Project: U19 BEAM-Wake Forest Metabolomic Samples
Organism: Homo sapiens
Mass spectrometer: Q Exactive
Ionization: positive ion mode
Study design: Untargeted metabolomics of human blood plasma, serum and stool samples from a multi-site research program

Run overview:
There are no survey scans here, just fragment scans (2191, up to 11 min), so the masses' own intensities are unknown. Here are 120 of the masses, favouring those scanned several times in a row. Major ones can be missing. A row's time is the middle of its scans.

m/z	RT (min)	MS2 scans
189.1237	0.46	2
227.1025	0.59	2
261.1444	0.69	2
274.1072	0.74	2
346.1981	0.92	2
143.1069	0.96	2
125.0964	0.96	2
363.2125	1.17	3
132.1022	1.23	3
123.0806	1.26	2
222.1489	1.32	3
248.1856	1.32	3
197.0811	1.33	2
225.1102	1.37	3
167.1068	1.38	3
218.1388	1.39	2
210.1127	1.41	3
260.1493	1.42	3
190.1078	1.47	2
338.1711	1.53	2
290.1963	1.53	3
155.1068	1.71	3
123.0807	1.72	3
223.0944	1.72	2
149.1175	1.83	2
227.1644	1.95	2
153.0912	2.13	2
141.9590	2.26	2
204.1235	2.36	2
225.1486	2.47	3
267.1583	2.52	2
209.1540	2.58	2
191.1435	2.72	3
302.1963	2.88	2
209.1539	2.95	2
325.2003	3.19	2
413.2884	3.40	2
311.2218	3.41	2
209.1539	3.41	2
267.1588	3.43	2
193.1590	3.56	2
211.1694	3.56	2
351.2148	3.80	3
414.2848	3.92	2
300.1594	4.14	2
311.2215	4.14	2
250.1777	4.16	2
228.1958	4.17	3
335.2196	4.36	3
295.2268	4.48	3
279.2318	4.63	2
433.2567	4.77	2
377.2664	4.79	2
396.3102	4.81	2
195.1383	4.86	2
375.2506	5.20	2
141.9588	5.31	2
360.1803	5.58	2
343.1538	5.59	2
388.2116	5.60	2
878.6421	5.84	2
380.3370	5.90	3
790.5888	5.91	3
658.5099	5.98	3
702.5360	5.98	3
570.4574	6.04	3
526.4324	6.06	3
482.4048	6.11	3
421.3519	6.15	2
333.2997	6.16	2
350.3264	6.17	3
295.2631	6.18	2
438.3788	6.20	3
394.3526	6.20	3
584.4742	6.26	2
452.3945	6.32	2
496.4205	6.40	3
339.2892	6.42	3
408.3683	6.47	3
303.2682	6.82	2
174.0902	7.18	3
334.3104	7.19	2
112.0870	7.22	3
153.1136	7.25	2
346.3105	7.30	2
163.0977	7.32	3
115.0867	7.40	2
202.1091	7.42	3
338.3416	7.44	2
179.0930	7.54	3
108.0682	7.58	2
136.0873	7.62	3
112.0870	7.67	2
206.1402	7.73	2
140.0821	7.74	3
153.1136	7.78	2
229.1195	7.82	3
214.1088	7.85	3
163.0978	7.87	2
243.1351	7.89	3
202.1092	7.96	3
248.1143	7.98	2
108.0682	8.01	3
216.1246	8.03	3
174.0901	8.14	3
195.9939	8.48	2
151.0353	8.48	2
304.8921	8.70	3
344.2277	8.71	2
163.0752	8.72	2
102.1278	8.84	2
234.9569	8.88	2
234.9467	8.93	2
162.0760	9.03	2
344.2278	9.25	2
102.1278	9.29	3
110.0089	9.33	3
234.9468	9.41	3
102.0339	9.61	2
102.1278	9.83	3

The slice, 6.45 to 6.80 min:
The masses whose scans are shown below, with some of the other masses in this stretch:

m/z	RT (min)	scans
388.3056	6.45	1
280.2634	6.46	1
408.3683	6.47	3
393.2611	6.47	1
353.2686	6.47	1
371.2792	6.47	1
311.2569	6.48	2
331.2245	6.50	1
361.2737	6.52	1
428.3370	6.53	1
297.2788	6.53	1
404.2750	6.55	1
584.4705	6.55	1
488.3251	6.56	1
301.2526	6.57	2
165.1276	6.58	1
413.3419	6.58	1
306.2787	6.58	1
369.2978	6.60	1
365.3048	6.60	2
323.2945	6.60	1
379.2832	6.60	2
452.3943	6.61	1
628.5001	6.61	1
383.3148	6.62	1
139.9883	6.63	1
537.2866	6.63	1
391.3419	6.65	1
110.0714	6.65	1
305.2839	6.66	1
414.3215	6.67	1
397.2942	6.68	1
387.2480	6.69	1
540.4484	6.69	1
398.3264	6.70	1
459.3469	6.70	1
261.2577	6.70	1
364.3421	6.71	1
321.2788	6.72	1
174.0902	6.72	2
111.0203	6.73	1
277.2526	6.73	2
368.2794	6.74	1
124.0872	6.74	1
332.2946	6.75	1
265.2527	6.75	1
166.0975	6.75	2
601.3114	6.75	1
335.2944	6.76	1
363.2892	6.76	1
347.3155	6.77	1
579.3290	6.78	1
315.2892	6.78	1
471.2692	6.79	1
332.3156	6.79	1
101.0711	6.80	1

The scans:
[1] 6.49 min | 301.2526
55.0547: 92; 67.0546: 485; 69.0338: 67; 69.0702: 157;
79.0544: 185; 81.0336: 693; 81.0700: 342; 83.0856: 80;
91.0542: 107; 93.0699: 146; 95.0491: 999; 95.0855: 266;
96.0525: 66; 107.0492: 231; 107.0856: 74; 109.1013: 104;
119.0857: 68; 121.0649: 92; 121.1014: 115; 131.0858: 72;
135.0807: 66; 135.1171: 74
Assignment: Ion formula C21H33O+; adduct and structure open.

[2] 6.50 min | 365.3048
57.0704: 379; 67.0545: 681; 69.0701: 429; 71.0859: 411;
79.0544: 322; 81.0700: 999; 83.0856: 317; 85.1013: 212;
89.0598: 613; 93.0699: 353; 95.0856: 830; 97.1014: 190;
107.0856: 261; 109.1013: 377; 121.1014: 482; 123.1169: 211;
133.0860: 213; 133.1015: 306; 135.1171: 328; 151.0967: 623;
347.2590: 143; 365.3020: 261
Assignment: Level 3: related to FA 19:2 amide of alanine, with +CH -N (-0.9952 Da). Likely C23H40O3, observed as [M+H]+. Treat the relationship as a lead only.

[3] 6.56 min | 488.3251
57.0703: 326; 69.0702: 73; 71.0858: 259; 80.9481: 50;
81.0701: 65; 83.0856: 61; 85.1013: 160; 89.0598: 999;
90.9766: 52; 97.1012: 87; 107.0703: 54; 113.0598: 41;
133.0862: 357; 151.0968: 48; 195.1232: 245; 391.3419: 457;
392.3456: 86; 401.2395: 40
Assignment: [M+NH4]+ of C22H46O8S; a weak lead is CCCCCCCCCCCCCCOCCOCCOCCOCCOS(=O)(=O)O or something close to it. Class: Organic sulfuric acids and derivatives.

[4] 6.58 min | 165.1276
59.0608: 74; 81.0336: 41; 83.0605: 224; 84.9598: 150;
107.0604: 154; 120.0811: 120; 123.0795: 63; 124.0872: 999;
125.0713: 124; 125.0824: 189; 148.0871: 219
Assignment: By mass alone: 124.0872 C6H10N3+, 120.0811 C8H10N+, 107.0604 C6H7N2+.

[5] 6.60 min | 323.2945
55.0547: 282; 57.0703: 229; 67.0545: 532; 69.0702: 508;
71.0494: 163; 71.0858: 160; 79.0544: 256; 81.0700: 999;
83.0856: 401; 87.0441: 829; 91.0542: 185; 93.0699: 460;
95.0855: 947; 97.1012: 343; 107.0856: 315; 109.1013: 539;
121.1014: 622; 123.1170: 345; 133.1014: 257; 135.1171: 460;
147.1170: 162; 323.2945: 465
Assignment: Ion formula C21H39O2+; adduct and structure open.

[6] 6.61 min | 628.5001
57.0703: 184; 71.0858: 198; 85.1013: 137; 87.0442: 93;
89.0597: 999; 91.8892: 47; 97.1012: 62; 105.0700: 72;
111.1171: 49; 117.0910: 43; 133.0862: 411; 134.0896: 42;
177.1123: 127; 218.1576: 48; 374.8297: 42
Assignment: Ion C32H70NO10+, likely [M+NH4]+ of C32H66O10; structure open. Class: Organooxygen compounds.
Possible structures for C32H66O10 [M+NH4]+ (probability): CCCCCCCCCCCCCCOCCOCCOCCOCCOCCOCCOCCOCCOCCO, p=0.50 | something else, p=0.50

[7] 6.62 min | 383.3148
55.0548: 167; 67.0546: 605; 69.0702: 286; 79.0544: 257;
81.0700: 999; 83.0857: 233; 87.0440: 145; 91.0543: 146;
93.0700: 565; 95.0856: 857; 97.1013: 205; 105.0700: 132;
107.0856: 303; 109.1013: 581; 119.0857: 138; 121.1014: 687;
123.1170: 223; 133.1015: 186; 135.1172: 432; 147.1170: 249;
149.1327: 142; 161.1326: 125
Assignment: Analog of MG 18:3; mass difference +30.0470, +C2H6. Ion C23H43O4+, neutral C23H42O4. The formula is firmer than the structure.

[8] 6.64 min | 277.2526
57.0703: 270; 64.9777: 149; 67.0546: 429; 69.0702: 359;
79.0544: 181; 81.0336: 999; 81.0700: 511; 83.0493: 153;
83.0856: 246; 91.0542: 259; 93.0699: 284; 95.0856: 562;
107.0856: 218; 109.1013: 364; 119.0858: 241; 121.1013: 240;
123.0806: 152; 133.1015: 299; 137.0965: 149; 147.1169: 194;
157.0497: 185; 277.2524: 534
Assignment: Ion formula C19H33O+; adduct and structure open.

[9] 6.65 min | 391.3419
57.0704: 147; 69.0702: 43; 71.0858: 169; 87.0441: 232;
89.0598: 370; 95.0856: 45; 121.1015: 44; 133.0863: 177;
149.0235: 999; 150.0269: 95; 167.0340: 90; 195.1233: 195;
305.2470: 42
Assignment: Ion formula probably C22H47O5+.

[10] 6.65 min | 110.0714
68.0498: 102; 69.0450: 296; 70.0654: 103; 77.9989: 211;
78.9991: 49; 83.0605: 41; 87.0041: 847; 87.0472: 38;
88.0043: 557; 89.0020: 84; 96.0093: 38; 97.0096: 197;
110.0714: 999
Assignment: Ion formula C5H8N3+; adduct and structure open. A better scan would help confirm this. Much of the strong signal is not assigned to this ion.

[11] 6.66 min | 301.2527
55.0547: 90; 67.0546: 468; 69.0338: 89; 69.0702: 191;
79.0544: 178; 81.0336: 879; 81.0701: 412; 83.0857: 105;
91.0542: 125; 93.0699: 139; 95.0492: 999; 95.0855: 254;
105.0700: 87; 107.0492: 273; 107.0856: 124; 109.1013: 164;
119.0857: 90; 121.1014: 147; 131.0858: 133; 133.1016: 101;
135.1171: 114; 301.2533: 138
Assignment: Ion formula C21H33O+; adduct and structure open.
Possible structures (probability): 2-[(1E,8Z,11Z)-heptadeca-1,8,11-trienyl]furan, CCCCCC=CCC=CCCCCCC=Cc1ccco1 as [M+H]+, p=0.44 | 1,4-Epoxy-16-hydroxyheneicos-1,3,12,14-tetraene, CCCCCC(O)C=CC=CCCCCCCCc1ccco1 as [M+H-H2O]+, p=0.09 | something else, p=0.47

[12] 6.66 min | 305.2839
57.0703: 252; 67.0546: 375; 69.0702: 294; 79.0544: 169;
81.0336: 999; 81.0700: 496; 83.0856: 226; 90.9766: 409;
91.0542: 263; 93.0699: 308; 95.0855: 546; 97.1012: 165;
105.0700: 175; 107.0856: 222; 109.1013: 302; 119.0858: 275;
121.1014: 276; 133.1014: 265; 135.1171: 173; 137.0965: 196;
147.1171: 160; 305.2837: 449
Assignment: Ion formula C21H37O+; adduct and structure open.

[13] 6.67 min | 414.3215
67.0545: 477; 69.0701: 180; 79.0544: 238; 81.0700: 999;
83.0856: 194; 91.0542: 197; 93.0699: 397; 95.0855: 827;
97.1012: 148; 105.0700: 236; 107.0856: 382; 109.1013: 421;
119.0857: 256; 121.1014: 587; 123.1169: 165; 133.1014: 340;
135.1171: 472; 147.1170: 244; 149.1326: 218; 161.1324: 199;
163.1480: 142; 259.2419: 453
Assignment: Ion C23H44NO5+, likely [M+NH4]+ of C23H40O5; structure open.

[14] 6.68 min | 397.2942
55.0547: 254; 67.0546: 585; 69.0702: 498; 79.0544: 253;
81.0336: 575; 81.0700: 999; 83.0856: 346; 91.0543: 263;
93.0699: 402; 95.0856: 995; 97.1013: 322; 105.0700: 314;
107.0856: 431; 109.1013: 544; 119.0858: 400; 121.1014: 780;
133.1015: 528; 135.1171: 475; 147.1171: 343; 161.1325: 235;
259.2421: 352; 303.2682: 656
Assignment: Appears at about the same time as scan 13, and the two masses fit one molecule, C23H40O5, as [M+NH4]+ there and [M+H]+ here. The ion is then C23H41O5+.

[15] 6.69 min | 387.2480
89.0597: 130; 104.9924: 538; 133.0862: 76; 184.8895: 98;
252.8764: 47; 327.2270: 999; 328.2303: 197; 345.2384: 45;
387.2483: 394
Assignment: Losses from the precursor: C2H4O2 to 327.2270. By mass alone: 133.0862 C6H13O3+, 89.0597 C4H9O2+.

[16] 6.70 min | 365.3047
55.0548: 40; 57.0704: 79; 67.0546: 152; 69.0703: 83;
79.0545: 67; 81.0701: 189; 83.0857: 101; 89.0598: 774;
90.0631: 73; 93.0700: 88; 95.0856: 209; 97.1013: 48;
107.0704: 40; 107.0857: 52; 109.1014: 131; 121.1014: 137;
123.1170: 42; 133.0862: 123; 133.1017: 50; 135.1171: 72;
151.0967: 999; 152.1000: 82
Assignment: Ion formula C23H41O3+; adduct and structure open.

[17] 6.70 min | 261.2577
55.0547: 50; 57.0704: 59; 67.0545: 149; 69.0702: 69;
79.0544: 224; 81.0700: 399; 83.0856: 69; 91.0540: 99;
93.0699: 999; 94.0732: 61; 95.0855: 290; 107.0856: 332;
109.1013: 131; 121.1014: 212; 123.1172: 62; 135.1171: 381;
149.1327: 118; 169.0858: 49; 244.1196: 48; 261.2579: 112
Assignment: Ion formula C19H33+; adduct and structure open.

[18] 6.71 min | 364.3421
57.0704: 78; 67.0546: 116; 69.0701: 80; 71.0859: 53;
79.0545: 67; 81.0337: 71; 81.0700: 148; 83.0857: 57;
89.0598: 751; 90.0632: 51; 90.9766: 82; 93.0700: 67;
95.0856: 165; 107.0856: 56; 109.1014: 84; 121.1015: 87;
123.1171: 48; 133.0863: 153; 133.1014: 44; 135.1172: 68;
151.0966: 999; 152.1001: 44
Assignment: Ion C20H46NO4+, likely [M+NH4]+ of C20H42O4; structure open.
Possible structures for C20H42O4 [M+NH4]+ (probability): 2-[2-(2-tetradecoxyethoxy)ethoxy]ethanol, CCCCCCCCCCCCCCOCCOCCOCCO, p=0.44 | 2-[2-(2-tetradecan-2-yloxyethoxy)ethoxy]ethanol, CCCCCCCCCCCCC(C)OCCOCCOCCO, p=0.06 | something else, p=0.50

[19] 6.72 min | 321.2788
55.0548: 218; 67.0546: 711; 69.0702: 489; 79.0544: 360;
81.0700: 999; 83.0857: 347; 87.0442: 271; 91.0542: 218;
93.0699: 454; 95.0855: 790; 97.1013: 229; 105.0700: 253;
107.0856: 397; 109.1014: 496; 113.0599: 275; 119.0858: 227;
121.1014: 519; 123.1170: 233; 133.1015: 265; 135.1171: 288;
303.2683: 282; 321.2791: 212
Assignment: Ion formula C21H37O2+; adduct and structure open.

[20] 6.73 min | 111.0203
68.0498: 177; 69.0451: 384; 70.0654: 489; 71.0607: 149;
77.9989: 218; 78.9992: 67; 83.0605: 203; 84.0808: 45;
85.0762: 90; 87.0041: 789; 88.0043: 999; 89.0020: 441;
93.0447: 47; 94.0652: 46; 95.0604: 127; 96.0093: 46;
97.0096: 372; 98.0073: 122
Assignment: No confident match or formula.

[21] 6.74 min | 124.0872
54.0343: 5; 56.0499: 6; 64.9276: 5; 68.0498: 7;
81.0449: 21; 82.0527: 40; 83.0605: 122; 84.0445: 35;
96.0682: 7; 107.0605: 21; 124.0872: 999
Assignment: Ion formula C6H10N3+; adduct and structure open.

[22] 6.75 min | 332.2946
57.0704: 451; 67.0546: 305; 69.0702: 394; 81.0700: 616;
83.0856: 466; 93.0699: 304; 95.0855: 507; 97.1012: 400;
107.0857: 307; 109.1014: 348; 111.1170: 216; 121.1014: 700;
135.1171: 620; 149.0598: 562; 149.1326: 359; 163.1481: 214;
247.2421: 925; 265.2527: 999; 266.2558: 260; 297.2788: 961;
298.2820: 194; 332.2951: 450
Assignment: Tentatively the lipid FA 18:4 amide of isobutylamine (C22H37NO, [M+H]+). A better scan would help confirm this.

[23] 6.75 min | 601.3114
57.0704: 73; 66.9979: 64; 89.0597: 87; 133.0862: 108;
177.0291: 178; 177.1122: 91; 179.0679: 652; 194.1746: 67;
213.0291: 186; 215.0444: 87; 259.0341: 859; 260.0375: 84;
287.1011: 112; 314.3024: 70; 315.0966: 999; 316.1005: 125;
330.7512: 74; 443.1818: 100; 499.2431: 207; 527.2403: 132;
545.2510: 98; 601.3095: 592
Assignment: Ion formula probably C28H51NaO10P+. A better scan would help confirm this.

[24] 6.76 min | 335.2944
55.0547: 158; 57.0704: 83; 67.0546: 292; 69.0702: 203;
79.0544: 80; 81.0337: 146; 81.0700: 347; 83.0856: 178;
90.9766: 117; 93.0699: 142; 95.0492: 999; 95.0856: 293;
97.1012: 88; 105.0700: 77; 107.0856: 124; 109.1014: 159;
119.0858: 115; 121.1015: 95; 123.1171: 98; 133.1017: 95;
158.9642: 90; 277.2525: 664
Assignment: Ion formula C22H39O2+; adduct and structure open.

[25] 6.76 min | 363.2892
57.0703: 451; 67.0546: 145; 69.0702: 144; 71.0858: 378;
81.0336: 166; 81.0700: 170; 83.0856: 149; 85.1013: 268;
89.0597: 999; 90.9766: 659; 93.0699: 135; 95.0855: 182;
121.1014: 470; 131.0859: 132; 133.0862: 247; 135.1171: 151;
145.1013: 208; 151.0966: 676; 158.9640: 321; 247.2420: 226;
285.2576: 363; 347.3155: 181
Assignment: Ion formula probably C23H39O3+. Another ion of the same compound would help confirm this.

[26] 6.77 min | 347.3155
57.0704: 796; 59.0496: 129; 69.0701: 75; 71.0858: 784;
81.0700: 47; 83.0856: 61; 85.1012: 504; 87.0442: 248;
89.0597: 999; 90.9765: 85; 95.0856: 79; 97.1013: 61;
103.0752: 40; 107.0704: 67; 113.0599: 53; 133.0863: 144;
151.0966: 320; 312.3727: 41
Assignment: Comes out with scan 18, and together they fit one molecule, C20H42O4, as [M+NH4]+ there and [M+H]+ here. [M+H]+ of C20H42O4; a weak lead is 2-[2-(2-tetradecoxyethoxy)ethoxy]ethanol, CCCCCCCCCCCCCCOCCOCCOCCO or something close to it.

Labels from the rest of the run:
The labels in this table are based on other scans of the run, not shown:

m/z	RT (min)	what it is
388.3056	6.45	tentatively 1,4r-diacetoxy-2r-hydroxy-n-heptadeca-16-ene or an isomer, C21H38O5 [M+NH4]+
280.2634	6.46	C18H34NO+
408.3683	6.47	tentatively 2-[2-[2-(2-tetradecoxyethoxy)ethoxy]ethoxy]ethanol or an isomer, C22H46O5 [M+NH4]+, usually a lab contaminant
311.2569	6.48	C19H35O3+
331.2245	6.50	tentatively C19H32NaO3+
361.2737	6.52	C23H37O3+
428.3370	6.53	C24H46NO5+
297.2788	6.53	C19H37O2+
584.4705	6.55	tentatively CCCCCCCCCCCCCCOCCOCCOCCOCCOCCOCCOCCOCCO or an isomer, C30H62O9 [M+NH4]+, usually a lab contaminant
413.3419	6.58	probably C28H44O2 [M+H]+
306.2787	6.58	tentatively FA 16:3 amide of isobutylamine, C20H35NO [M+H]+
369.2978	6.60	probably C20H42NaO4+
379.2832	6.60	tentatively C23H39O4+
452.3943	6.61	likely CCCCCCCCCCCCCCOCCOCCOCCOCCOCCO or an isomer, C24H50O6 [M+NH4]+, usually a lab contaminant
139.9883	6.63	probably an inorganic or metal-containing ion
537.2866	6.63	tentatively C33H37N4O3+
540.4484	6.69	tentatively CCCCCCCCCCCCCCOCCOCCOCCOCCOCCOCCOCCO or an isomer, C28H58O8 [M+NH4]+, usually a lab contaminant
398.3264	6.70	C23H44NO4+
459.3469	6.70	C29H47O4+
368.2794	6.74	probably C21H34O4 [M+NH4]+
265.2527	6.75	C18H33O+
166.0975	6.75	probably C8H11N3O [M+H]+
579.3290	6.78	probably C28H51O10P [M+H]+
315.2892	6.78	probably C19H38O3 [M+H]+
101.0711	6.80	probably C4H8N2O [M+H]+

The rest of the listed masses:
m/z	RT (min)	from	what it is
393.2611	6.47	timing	probably [M+Na]+ of the molecule that gives 388.3056 (tentatively 1,4r-diacetoxy-2r-hydroxy-n-heptadeca-16-ene or an isomer)
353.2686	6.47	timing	probably [M+H-H2O]+ of the molecule that gives 388.3056 (tentatively 1,4r-diacetoxy-2r-hydroxy-n-heptadeca-16-ene or an isomer)
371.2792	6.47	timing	probably [M+H]+ of the molecule that gives 388.3056 (tentatively 1,4r-diacetoxy-2r-hydroxy-n-heptadeca-16-ene or an isomer)
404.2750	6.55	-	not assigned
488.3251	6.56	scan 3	tentatively CCCCCCCCCCCCCCOCCOCCOCCOCCOS(=O)(=O)O or an isomer, C22H46O8S [M+NH4]+, usually a lab contaminant
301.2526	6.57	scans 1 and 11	C21H33O+
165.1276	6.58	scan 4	not assigned
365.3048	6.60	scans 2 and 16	probably C23H40O3 [M+H]+
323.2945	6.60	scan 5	C21H39O2+
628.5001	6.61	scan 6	probably C32H66O10 [M+NH4]+
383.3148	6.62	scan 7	C23H43O4+
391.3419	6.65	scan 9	tentatively C22H47O5+
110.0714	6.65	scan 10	probably C5H8N3+ (the spectrum may be mixed)
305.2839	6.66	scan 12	C21H37O+
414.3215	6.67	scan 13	probably C23H40O5 [M+NH4]+
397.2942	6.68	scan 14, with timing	probably [M+H]+ of the molecule that gives 414.3215 (C23H40O5)
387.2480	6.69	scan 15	not assigned
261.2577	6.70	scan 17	C19H33+
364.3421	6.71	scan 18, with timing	probably [M+NH4]+ of the molecule that gives 347.3155 (tentatively 2-[2-(2-tetradecoxyethoxy)ethoxy]ethanol or an isomer), usually a lab contaminant
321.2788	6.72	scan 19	C21H37O2+
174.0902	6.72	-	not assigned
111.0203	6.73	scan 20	not assigned
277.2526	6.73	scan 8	C19H33O+
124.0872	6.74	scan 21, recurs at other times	C6H10N3+ (perhaps background, or a peak's tail)
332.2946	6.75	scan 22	tentatively FA 18:4 amide of isobutylamine, C22H37NO [M+H]+
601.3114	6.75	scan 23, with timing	probably [M+Na]+ of the molecule that gives 579.3290 (C28H51O10P)
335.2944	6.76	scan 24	C22H39O2+
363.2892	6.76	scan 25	tentatively C23H39O3+
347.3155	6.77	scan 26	tentatively 2-[2-(2-tetradecoxyethoxy)ethoxy]ethanol or an isomer, C20H42O4 [M+H]+, usually a lab contaminant
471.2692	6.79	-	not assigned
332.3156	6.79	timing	probably [M+NH4]+ of the molecule that gives 315.2892 (C19H38O3)

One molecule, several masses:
- At 6.45 min, 4 masses probably come from one molecule, tentatively 1,4r-diacetoxy-2r-hydroxy-n-heptadeca-16-ene or an isomer (C21H38O5): 388.3056 [M+NH4]+, 371.2792 [M+H]+, 393.2611 [M+Na]+ and 353.2686 [M+H-H2O]+.
- At 6.67 min, 2 masses probably come from one molecule, C23H40O5: 414.3215 [M+NH4]+ and 397.2942 [M+H]+.
- At 6.77 min, 2 masses probably come from one molecule, tentatively 2-[2-(2-tetradecoxyethoxy)ethoxy]ethanol or an isomer (C20H42O4), usually a lab contaminant: 347.3155 [M+H]+ and 364.3421 [M+NH4]+.
- At 6.78 min, 2 masses probably come from one molecule, C28H51O10P: 579.3290 [M+H]+ and 601.3114 [M+Na]+.
- At 6.78 min, 2 masses probably come from one molecule, C19H38O3: 315.2892 [M+H]+ and 332.3156 [M+NH4]+.